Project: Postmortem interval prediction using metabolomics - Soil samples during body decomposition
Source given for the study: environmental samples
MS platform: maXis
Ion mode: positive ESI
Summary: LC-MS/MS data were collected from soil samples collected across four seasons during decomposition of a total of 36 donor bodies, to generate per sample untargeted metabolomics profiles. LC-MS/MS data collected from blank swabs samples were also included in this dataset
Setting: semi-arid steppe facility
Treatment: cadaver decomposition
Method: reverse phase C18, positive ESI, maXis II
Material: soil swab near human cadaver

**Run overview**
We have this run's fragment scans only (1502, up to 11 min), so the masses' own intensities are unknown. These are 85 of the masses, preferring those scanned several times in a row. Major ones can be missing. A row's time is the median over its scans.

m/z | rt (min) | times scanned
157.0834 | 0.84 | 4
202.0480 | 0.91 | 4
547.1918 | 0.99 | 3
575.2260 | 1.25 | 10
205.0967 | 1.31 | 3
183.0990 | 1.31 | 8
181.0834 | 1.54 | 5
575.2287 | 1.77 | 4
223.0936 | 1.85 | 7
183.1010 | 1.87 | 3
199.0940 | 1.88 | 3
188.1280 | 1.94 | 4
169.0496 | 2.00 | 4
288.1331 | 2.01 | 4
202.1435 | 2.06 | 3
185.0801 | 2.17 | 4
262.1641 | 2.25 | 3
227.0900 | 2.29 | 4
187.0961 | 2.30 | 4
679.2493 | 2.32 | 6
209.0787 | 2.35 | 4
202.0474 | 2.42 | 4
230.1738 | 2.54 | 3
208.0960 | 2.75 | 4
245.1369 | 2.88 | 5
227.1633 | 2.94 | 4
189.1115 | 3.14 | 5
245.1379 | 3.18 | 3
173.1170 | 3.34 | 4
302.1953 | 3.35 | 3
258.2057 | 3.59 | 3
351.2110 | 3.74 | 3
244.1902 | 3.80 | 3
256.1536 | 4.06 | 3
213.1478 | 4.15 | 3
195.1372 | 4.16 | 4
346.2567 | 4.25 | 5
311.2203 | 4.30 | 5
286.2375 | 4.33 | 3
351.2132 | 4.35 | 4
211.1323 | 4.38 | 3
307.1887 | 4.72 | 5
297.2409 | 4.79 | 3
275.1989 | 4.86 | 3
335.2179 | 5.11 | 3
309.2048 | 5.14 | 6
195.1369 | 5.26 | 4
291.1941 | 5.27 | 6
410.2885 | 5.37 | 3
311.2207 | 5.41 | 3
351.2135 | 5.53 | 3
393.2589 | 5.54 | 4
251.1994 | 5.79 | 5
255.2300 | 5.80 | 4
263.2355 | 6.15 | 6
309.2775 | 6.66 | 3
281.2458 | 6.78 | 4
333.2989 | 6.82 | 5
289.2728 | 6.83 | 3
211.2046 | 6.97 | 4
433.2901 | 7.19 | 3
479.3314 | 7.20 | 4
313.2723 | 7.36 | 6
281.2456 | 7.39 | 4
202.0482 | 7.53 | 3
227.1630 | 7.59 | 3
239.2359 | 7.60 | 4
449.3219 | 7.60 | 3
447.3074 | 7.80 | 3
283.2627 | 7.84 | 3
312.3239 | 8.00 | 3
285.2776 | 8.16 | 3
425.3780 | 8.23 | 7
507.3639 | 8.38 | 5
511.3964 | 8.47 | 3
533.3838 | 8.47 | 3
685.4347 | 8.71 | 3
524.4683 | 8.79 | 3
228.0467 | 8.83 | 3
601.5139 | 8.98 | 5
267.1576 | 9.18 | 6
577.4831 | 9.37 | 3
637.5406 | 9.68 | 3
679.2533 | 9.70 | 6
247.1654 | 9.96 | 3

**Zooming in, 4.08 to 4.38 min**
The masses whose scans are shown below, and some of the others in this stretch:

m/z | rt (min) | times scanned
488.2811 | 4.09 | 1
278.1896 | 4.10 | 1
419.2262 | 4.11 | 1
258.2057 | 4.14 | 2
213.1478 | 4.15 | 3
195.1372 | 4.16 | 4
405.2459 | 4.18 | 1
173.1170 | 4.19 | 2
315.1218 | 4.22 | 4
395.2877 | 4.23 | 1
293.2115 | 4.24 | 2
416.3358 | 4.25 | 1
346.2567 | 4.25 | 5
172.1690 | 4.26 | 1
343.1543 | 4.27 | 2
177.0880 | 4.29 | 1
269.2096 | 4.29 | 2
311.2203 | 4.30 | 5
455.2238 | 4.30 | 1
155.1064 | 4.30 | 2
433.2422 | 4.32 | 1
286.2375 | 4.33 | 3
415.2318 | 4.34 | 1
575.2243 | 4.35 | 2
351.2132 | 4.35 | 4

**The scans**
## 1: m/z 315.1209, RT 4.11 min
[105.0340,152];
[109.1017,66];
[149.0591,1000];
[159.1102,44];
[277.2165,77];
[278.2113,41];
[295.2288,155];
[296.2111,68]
Tentatively Diethylene glycol dibenzoate, O=C(OCCOCCOC(=O)c1ccccc1)c1ccccc1 or a related isomer (C18H18O5, [M+H]+).
Candidates for C18H18O5 [M+H]+, with the chance of each:
Diethylene glycol dibenzoate, O=C(OCCOCCOC(=O)c1ccccc1)c1ccccc1 0.43
other 0.57
Peaks:
149.0591 = C9H9O2+
109.1017 = C8H13+
105.0340 = C7H5O+

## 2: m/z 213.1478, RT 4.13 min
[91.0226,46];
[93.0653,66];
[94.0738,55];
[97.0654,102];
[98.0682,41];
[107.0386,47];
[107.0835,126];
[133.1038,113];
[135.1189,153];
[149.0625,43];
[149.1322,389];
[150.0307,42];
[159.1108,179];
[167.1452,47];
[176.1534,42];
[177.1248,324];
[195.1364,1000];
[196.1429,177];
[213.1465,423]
Likely formula C12H20O3 ([M+H]+, ion C12H21O3+).
Peaks:
213.1465 = C12H21O3+ precursor
195.1364 = C12H19O2+
149.1322 = C11H17+
97.0654 = C6H9O+

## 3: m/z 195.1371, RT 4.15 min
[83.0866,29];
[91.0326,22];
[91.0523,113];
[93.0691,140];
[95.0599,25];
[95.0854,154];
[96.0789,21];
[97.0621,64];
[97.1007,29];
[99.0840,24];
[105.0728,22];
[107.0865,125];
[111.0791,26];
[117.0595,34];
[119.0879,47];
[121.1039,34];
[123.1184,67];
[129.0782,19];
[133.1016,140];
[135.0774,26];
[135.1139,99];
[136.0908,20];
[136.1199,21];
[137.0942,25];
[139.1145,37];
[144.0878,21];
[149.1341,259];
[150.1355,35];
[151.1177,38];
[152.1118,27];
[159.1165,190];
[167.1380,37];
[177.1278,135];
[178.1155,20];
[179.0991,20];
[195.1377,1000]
Appears at about the same time as scan 2, and the two masses fit one molecule, C12H20O3, as [M+H]+ there and [M+H-H2O]+ here. That would make the ion C12H19O2+.
Peaks:
195.1377 = C12H19O2+ precursor
177.1278 = C12H17O+
159.1165 = C12H15+
149.1341 = C11H17+
137.0942 = C9H13O+
133.1016 = C10H13+
123.1184 = C9H15+
111.0791 = C7H11O+
107.0865 = C8H11+
97.1007 = C7H13+
95.0854 = C7H11+
93.0691 = C7H9+
91.0523 = C7H7+
83.0866 = C6H11+

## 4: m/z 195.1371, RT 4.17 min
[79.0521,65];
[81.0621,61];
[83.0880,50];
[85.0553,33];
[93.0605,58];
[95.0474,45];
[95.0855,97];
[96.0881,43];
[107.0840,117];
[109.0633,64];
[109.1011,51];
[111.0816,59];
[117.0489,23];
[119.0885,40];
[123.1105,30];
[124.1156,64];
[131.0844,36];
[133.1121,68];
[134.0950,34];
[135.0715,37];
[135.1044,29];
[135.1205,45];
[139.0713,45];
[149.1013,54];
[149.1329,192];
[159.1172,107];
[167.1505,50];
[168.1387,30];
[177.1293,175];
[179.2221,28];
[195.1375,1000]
Comes out with scan 2, and together they fit one molecule, C12H20O3, as [M+H]+ there and [M+H-H2O]+ here. That would make the ion C12H19O2+.
Peaks:
195.1375 = C12H19O2+ precursor
177.1293 = C12H17O+
159.1172 = C12H15+
149.1329 = C11H17+
131.0844 = C10H11+
111.0816 = C7H11O+
109.1011 = C8H13+
109.0633 = C7H9O+
107.0840 = C8H11+
95.0855 = C7H11+
95.0474 = C6H7O+

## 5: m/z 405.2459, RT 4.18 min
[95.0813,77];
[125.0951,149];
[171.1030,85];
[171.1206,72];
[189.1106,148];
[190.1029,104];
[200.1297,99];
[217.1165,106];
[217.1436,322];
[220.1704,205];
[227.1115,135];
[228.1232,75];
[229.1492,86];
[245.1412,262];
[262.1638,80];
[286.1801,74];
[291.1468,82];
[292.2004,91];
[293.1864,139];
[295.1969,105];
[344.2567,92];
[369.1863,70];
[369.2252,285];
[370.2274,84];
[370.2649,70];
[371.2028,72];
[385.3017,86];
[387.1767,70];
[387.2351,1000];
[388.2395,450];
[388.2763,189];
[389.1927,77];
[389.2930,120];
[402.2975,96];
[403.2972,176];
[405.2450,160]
Tentative composition C20H37O8+.
Peaks:
405.2450 = C20H37O8+ precursor
387.2351 = C20H35O7+
371.2028 = C19H31O7+
369.2252 = C20H33O6+
291.1468 = C13H23O7+
227.1115 = C8H19O7+
217.1436 = C11H21O4+
189.1106 = C9H17O4+
171.1030 = C9H15O3+
125.0951 = C8H13O+

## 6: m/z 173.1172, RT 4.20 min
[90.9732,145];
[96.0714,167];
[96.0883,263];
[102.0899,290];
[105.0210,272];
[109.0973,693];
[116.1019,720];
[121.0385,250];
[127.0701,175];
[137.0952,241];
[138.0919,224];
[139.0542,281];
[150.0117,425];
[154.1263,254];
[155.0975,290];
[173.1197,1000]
Tentative composition C9H17O3+. A better scan would help confirm this.

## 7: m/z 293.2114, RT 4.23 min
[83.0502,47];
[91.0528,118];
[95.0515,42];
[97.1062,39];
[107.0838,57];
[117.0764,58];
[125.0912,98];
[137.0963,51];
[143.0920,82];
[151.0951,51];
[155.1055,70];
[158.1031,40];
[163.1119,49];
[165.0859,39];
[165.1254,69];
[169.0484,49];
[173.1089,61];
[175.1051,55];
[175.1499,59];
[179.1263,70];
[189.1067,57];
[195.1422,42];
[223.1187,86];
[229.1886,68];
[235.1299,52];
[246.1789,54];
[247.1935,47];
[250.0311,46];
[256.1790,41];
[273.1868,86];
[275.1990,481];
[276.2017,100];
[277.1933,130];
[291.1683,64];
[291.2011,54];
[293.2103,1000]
Tentative composition C18H29O3+.

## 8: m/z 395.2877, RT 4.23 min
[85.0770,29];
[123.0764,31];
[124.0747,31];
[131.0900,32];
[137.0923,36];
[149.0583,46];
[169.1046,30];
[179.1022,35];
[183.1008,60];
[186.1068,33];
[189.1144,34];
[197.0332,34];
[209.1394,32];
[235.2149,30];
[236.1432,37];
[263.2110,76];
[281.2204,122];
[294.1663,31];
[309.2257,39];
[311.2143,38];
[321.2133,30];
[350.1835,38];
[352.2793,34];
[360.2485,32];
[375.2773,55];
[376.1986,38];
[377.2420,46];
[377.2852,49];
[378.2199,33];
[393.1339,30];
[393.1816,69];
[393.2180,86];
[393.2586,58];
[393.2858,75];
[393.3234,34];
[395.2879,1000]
Mass differences fit H2O + NH3 to 360.2485. By mass alone: 85.0770 C4H9N2+. No confident formula. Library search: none.

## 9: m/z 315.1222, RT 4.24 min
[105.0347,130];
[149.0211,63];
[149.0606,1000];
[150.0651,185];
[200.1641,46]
Likely Diethylene glycol dibenzoate, O=C(OCCOCCOC(=O)c1ccccc1)c1ccccc1 (C18H18O5, [M+H]+). A better scan would help confirm this.
Candidates for C18H18O5 [M+H]+, with the chance of each:
Diethylene glycol dibenzoate, O=C(OCCOCCOC(=O)c1ccccc1)c1ccccc1 0.84
other 0.16
Peaks:
149.0606 = C9H9O2+ (piece *CCOC(=O)c1ccccc1)
105.0347 = C7H5O+ benzoyl

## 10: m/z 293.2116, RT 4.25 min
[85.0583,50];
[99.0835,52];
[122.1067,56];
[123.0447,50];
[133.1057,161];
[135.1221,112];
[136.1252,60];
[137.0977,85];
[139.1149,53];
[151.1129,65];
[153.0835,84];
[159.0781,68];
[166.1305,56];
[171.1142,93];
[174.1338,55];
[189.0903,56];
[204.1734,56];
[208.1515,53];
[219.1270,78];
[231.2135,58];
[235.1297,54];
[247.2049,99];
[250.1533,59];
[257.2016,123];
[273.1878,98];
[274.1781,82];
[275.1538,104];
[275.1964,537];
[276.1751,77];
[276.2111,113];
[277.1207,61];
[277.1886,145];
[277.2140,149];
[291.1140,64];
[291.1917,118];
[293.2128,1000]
Composition C18H29O3+; not identified further. A better scan would help confirm this.

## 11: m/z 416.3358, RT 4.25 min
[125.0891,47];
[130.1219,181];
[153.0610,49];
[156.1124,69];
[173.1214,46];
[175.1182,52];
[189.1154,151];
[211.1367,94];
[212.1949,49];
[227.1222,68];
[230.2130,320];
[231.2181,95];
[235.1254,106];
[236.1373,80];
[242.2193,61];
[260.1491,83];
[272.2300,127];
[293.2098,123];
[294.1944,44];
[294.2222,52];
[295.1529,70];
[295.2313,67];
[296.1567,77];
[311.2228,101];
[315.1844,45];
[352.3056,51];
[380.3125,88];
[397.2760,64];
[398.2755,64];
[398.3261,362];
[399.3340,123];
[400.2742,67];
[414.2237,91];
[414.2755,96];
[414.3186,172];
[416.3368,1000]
Tentative composition C23H46NO5+.

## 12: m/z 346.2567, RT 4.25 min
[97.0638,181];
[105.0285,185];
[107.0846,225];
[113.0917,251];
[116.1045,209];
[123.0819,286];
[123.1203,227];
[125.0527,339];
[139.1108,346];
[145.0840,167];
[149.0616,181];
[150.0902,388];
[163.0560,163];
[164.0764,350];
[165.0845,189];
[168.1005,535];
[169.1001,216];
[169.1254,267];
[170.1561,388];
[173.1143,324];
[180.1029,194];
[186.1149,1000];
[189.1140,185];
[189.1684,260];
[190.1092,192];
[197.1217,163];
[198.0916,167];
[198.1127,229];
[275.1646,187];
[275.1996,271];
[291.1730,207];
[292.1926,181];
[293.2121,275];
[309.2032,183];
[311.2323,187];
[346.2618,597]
Composition C18H36NO5+; not identified further. A better scan would help confirm this. Much of the strong signal is not assigned to this ion.

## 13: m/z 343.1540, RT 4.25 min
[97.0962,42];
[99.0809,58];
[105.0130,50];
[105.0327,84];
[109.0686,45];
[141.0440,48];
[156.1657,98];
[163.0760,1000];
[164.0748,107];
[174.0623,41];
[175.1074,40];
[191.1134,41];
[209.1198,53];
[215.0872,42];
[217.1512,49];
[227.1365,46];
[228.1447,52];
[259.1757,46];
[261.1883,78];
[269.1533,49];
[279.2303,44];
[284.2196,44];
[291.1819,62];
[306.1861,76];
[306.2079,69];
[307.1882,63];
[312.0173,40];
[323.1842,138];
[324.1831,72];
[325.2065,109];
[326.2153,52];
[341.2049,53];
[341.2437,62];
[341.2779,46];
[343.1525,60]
[M+H]+ of C20H22O5; best candidate, uncertain: Di(propylene glycol) dibenzoate, CC(COCC(C)OC(=O)c1ccccc1)OC(=O)c1ccccc1.
Candidates for C20H22O5 [M+H]+, with the chance of each:
Di(propylene glycol) dibenzoate, CC(COCC(C)OC(=O)c1ccccc1)OC(=O)c1ccccc1 0.54
other 0.46
Peaks:
343.1525 = C20H23O5+ precursor
269.1533 = C18H21O2+
215.0872 = C17H11+
163.0760 = C10H11O2+
105.0327 = C7H5O+
99.0809 = C6H11O+

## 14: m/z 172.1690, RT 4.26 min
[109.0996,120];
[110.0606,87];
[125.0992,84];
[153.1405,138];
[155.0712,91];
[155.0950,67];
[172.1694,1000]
Tentative composition C10H22NO+. A better scan would help confirm this.

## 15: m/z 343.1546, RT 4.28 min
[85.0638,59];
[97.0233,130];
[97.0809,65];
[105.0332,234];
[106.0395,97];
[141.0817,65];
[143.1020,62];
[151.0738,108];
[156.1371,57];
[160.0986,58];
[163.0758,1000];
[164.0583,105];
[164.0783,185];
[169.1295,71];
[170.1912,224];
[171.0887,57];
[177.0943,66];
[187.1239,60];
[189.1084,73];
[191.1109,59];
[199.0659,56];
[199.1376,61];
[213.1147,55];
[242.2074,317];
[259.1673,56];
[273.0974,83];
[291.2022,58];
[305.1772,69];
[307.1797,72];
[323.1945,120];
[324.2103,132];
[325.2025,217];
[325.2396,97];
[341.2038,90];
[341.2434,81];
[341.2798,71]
[M+H]+ of C20H22O5; probably Di(propylene glycol) dibenzoate, CC(COCC(C)OC(=O)c1ccccc1)OC(=O)c1ccccc1 or a near isomer.

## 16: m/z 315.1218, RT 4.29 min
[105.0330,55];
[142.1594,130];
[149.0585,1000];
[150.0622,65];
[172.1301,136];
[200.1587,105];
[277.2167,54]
Tentatively Diethylene glycol dibenzoate, O=C(OCCOCCOC(=O)c1ccccc1)c1ccccc1 or a related isomer (C18H18O5, [M+H]+).
Candidates for C18H18O5 [M+H]+, with the chance of each:
Diethylene glycol dibenzoate, O=C(OCCOCCOC(=O)c1ccccc1)c1ccccc1 0.43
other 0.57
Peaks:
149.0585 = C9H9O2+
105.0330 = C7H5O+

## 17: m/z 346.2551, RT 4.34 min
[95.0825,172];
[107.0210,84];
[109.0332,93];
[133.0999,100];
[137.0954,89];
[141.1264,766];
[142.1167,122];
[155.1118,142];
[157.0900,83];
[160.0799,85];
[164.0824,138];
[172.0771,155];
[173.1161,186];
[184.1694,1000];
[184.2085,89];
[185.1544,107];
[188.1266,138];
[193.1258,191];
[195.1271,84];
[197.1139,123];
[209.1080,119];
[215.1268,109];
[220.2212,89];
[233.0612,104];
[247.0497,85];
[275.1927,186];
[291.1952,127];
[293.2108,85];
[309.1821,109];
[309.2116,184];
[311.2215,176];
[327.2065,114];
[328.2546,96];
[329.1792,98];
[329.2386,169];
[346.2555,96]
Mass differences fit H2O + NH3 to 311.2215. Ranked ion formulas (unconfirmed): C18H36NO5+, score 0.15. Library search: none.

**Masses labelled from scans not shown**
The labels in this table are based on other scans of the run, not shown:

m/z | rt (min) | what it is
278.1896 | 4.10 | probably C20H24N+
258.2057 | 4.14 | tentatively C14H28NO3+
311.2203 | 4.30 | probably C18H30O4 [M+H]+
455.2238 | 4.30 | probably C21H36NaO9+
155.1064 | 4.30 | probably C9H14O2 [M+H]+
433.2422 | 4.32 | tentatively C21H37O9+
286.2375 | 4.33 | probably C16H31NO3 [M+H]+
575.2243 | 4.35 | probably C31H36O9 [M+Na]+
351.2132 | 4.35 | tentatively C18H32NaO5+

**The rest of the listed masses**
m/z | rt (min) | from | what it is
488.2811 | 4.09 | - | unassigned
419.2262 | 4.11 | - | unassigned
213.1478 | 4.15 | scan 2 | probably C12H20O3 [M+H]+
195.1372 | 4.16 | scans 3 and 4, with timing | probably [M+H-H2O]+ of the molecule that gives 213.1478 (C12H20O3)
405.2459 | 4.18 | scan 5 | tentatively C20H37O8+
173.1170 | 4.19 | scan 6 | tentatively C9H17O3+
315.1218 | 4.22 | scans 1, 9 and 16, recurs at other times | likely Diethylene glycol dibenzoate, C18H18O5 [M+H]+, usually a lab contaminant (perhaps background, or a peak's tail)
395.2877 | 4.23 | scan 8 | unassigned
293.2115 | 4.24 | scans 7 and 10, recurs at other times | tentatively C18H29O3+ (perhaps background, or a peak's tail)
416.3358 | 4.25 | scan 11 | tentatively C23H46NO5+
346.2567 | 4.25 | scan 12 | probably C18H36NO5+ (the spectrum may be mixed)
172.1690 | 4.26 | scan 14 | tentatively C10H22NO+
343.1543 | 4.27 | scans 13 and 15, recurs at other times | likely Di(propylene glycol) dibenzoate or an isomer, C20H22O5 [M+H]+, usually a lab contaminant (perhaps background, or a peak's tail)
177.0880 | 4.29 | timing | probably [M+Na]+ of the molecule that gives 155.1064 (C9H14O2)
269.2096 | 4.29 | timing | probably [M+H-NH3]+ of the molecule that gives 286.2375 (C16H31NO3)
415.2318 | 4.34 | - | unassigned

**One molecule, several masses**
- At 4.15 min, 2 masses probably come from one molecule, C12H20O3: 213.1478 [M+H]+ and 195.1372 [M+H-H2O]+.
- At 4.30 min, 2 masses probably come from one molecule, C9H14O2: 155.1064 [M+H]+ and 177.0880 [M+Na]+.
- At 4.33 min, 2 masses probably come from one molecule, C16H31NO3: 286.2375 [M+H]+ and 269.2096 [M+H-NH3]+.